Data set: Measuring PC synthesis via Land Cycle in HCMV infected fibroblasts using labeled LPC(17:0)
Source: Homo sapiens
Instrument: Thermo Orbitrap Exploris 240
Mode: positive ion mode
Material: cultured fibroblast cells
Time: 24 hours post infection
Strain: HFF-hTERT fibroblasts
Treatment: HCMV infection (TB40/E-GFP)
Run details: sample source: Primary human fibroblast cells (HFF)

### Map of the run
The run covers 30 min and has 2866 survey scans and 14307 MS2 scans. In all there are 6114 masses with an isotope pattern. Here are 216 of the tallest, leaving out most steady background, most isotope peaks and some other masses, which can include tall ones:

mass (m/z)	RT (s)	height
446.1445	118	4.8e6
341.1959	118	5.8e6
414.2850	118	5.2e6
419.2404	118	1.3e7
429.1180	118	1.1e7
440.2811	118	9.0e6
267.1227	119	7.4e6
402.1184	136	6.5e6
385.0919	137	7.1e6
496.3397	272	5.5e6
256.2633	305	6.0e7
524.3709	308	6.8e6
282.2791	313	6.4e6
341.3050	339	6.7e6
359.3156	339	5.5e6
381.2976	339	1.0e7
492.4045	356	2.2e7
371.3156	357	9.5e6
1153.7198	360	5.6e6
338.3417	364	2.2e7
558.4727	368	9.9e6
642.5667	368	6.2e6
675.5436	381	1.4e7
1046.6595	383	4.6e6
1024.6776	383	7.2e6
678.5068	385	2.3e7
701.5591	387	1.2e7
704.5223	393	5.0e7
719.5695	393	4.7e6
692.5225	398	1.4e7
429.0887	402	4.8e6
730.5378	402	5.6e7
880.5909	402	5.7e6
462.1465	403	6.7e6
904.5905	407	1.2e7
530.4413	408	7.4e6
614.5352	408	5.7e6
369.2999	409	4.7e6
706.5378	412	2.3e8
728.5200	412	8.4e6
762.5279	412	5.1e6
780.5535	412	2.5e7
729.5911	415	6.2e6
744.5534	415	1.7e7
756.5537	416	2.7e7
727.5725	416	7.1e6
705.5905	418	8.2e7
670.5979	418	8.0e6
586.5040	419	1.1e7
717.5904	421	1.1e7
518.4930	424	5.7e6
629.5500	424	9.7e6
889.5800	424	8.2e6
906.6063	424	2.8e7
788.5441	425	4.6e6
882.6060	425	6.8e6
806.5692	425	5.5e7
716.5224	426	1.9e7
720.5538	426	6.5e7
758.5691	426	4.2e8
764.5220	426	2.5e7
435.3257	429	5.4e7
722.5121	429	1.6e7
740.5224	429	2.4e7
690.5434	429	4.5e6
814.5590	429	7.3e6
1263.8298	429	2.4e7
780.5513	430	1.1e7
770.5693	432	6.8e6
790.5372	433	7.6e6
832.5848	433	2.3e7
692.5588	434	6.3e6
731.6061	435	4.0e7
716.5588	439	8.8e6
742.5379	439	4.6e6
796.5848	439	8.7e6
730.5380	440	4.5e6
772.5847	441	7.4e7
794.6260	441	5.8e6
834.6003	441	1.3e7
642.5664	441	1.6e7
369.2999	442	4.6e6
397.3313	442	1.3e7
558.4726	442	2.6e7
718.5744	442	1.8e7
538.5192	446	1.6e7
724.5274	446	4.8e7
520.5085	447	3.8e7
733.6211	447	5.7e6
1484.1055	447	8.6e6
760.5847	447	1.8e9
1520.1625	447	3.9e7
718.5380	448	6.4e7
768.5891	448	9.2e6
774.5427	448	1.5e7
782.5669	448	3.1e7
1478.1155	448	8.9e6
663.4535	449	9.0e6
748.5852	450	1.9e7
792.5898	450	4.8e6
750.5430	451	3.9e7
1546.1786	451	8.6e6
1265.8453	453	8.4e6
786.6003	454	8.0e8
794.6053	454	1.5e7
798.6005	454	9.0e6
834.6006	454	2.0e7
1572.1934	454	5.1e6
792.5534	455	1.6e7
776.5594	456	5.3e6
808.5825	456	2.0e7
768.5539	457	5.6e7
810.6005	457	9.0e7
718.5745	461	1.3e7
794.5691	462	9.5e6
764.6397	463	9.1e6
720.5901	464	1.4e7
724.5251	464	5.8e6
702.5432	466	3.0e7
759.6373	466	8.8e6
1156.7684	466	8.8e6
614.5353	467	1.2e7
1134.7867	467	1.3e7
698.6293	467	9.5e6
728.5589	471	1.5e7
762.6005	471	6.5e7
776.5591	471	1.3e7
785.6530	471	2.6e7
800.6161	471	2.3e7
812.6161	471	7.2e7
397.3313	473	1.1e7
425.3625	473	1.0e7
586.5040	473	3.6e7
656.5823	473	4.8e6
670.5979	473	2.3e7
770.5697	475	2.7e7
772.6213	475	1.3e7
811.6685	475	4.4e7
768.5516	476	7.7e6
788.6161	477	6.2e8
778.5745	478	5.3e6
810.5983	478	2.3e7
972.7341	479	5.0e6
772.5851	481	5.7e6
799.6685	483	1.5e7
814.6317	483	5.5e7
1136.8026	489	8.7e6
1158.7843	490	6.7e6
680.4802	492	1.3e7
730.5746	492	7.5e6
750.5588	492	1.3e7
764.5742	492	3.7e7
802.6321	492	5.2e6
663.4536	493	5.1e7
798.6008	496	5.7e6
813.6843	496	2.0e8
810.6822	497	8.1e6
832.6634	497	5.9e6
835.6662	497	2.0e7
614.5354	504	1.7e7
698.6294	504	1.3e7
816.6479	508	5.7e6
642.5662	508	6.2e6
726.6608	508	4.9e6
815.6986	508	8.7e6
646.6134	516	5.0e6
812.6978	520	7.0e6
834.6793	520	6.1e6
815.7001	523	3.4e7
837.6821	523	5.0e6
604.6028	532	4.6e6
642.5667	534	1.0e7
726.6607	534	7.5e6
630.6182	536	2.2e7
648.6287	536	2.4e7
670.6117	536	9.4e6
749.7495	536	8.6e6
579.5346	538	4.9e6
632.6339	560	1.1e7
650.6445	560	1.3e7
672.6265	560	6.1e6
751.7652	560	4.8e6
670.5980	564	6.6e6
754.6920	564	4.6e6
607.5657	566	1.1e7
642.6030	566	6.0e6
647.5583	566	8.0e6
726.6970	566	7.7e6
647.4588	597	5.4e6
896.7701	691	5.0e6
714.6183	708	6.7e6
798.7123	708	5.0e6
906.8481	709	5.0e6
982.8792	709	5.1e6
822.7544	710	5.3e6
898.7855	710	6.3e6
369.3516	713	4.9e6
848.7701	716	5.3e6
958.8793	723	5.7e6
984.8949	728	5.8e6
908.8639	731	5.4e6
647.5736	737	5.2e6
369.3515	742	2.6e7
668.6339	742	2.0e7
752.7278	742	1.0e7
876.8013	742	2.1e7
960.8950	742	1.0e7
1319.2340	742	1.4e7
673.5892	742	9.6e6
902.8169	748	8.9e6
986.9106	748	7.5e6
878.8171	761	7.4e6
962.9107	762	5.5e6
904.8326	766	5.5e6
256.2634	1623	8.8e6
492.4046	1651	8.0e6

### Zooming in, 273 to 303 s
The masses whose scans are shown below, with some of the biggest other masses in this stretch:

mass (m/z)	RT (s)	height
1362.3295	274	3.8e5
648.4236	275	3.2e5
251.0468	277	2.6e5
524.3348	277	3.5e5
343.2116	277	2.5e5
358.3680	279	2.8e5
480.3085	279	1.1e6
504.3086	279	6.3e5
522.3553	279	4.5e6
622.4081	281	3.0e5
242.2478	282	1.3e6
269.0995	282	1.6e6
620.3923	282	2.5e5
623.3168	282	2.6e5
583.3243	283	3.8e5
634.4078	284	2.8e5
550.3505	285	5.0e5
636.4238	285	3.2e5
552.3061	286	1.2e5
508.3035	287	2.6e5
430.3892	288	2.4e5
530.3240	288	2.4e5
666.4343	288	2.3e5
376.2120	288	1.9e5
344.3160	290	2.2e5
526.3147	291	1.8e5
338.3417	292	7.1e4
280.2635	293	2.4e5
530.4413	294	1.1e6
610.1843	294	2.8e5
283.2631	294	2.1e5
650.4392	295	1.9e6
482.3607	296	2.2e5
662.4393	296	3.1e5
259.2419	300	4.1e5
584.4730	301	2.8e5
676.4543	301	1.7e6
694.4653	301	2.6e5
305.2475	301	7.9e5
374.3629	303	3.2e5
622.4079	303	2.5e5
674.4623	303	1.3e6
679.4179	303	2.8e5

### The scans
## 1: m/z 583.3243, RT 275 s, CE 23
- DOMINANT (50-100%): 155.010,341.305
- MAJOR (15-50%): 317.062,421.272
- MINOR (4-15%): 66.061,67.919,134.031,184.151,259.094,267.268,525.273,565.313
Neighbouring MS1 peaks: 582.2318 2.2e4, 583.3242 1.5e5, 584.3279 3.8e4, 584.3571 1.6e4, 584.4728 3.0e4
Neutral losses: H2O to 565.313, C6H10O5 to 421.272. Probably LPI 18:0, C27H53O12P, as [M+H-H2O]+. (p = 0.76)

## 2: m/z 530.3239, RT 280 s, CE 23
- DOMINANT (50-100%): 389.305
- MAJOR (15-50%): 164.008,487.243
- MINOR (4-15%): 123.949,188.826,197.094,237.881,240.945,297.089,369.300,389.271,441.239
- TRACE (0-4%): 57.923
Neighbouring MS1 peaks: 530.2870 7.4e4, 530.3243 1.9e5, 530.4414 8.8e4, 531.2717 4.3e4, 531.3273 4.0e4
Fragments: 441.239 C23H38O6P+, 389.305 C25H41O3+, 369.300 C22H41O4+, 197.094 C7H18O4P+. LPE 22:4, C27H48NO7P, [M+H]+; lysophosphatidylethanolamine by its class-specific fragments. The chain is known only by its carbons and double bonds.

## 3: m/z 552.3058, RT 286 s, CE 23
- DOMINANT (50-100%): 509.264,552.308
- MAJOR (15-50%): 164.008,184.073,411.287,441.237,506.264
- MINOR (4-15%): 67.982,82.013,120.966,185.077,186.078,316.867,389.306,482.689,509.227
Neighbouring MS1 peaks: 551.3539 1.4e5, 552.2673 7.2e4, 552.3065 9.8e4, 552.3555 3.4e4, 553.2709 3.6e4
Appears at about the same time as scan 2, and together they fit one molecule, C27H48NO7P, as [M+H]+ there and [M+Na]+ here. The ion is then C27H48NNaO7P+.

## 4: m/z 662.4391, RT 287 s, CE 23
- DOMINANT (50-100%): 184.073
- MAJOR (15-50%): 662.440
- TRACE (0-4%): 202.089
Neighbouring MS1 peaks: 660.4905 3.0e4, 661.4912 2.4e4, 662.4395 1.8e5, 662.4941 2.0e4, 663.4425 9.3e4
Ion C34H65NO9P+, likely [M+H-H2O]+ of C34H66NO10P; structure open. This scan alone may not settle the call. (p = 0.76)

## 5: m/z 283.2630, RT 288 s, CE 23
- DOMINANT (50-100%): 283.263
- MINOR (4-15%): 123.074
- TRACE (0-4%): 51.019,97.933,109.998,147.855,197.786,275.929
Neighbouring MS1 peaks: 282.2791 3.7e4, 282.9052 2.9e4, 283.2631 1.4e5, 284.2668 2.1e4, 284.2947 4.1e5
Best ion formula, uncertain: C18H35O2+.

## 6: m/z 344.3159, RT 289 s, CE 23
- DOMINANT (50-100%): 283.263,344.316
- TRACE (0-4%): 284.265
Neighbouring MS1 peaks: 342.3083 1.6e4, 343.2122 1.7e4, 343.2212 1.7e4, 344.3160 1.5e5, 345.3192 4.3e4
Ion formula C20H42NO3+; adduct and structure open. (p = 0.99) Likely class: Fatty Acyls.

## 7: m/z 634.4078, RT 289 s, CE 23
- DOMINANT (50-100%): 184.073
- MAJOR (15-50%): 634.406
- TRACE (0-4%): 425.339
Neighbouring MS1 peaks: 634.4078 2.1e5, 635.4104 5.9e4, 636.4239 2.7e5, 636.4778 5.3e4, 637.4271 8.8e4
Ion formula C32H61NO9P+; adduct and structure open. (p = 0.91) Likely class: Glycerophospholipids.

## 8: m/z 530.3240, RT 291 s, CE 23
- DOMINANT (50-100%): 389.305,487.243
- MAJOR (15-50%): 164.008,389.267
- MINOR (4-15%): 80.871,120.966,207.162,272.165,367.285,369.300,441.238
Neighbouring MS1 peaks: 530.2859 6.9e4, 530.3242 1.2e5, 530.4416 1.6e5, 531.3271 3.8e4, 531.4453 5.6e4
Neutral losses: C2H8NO4P to 389.305. Probably LPE 22:4, C27H48NO7P, as [M+H]+. (p = 0.77) The spectrum may be mixed.

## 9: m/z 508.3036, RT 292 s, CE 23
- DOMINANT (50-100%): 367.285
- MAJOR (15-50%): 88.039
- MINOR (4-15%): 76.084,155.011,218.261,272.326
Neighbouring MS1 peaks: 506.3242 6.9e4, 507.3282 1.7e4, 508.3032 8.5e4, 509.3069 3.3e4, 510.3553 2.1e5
Neutral losses: C2H8NO4P to 367.285. Tentatively the lipid LPS O-18:2 (C24H46NO8P, [M+H]+). (p = 0.58)

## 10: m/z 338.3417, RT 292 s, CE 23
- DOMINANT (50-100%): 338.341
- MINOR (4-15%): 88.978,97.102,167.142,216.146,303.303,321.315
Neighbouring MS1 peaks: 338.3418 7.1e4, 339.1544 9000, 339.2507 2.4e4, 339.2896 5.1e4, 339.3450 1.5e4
Ion formula C22H44NO+; adduct and structure open. (p = 0.99)

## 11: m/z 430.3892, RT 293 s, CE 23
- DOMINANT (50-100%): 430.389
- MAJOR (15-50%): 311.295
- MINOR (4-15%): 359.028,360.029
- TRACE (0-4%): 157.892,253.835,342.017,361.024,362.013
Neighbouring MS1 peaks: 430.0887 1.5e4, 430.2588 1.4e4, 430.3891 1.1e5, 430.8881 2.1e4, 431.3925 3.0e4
Best ion formula, uncertain: C25H52NO4+.

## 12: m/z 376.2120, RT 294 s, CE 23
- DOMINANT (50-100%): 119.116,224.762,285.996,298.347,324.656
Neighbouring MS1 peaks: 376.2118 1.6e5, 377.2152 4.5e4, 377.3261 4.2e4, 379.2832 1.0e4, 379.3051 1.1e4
Best ion formula, uncertain: C21H30NO5+. Some main peaks are unassigned, so the spectrum may be mixed.

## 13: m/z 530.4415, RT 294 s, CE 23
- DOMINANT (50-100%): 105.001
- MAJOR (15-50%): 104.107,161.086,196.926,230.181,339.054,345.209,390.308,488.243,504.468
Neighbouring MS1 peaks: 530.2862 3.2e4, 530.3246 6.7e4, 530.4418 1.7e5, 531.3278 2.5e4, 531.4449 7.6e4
Ion formula C30H60NO6+; adduct and structure open. This scan alone may not settle the call. Some main peaks are unassigned, so the spectrum may be mixed.

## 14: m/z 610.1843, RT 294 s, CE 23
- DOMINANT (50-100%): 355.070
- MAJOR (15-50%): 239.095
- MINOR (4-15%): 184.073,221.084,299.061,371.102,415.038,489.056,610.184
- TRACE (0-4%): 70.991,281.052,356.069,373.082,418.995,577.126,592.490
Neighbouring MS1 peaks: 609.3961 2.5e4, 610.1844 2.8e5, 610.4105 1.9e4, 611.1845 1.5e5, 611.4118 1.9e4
Reads as siloxane background ion. (p = 0.95)

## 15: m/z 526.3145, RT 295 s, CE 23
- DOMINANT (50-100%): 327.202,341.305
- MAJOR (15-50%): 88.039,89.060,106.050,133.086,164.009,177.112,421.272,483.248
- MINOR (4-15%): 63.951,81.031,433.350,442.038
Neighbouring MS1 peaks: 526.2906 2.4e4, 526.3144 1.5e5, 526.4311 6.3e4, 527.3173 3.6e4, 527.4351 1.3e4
Probably LPS 18:0, C24H48NO9P, as [M+H]+. (p = 0.87)

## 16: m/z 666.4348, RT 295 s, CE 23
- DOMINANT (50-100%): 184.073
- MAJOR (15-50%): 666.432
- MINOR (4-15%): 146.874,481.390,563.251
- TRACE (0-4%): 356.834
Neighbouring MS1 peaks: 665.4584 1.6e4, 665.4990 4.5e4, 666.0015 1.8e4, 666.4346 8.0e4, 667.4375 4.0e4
Tentatively the lipid PC 25:1;O2 (C33H64NO10P, [M+H]+). (p = 0.52)

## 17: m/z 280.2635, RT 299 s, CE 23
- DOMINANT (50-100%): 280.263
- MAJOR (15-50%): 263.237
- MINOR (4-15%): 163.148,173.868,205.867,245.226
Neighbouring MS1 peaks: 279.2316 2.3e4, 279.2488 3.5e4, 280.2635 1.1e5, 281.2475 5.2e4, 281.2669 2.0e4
Assigned ions: 263.237 C18H31O+, 245.226 C18H29+, 163.148 C12H19+. Ion formula C18H34NO+; adduct and structure open. Possibly formed in the source. (p = 1.00)

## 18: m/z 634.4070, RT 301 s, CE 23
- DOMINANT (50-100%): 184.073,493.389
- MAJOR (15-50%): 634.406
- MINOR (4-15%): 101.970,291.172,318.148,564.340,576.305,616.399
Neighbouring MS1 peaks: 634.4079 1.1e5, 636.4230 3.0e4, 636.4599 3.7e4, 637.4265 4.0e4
Ion formula C32H61NO9P+; adduct and structure open. (p = 0.98) Likely class: Glycerophospholipids.

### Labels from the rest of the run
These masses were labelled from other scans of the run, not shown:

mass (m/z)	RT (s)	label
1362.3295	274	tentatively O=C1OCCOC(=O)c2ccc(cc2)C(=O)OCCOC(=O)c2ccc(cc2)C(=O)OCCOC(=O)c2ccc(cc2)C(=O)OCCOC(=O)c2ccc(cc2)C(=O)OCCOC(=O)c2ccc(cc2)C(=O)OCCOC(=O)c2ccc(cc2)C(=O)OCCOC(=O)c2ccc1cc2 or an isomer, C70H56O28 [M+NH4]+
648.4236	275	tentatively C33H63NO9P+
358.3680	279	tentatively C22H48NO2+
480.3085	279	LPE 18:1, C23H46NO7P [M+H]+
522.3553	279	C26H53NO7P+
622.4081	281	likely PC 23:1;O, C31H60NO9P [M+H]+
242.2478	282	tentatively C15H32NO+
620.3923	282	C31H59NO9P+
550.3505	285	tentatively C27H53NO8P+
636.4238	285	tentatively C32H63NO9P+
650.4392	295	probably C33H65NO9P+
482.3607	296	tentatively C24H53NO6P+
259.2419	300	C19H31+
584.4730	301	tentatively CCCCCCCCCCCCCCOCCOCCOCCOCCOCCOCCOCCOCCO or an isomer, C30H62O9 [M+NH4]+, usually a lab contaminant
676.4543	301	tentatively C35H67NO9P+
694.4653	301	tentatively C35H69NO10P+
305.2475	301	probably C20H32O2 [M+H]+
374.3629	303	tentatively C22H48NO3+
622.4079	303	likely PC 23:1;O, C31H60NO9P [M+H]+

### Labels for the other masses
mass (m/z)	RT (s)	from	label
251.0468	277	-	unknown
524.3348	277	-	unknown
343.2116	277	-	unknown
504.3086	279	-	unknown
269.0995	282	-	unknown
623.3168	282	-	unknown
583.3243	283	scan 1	likely LPI 18:0, C27H53O12P [M+H-H2O]+
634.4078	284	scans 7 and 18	C32H61NO9P+
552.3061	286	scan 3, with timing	probably [M+Na]+ of the molecule that gives 530.3240 (LPE 22:4)
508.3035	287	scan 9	tentatively LPS O-18:2, C24H46NO8P [M+H]+
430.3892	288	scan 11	tentatively C25H52NO4+
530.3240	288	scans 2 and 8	LPE 22:4, C27H48NO7P [M+H]+
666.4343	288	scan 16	tentatively PC 25:1;O2, C33H64NO10P [M+H]+
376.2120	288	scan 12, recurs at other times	tentatively C21H30NO5+ (the spectrum may be mixed) (perhaps background, or a peak's tail)
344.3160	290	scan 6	C20H42NO3+
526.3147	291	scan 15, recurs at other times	likely LPS 18:0, C24H48NO9P [M+H]+ (perhaps background, or a peak's tail)
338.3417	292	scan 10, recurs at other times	C22H44NO+ (perhaps background, or a peak's tail)
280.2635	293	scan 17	C18H34NO+
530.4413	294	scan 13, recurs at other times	probably C30H60NO6+ (the spectrum may be mixed) (perhaps background, or a peak's tail)
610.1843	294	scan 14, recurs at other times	probably a siloxane background ion (perhaps background, or a peak's tail)
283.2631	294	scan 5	tentatively C18H35O2+
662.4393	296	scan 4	probably C34H66NO10P [M+H-H2O]+
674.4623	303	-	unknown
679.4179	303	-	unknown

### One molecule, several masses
- At 288 s, 2 masses probably come from one molecule, LPE 22:4 (C27H48NO7P): 530.3240 [M+H]+ and 552.3061 [M+Na]+.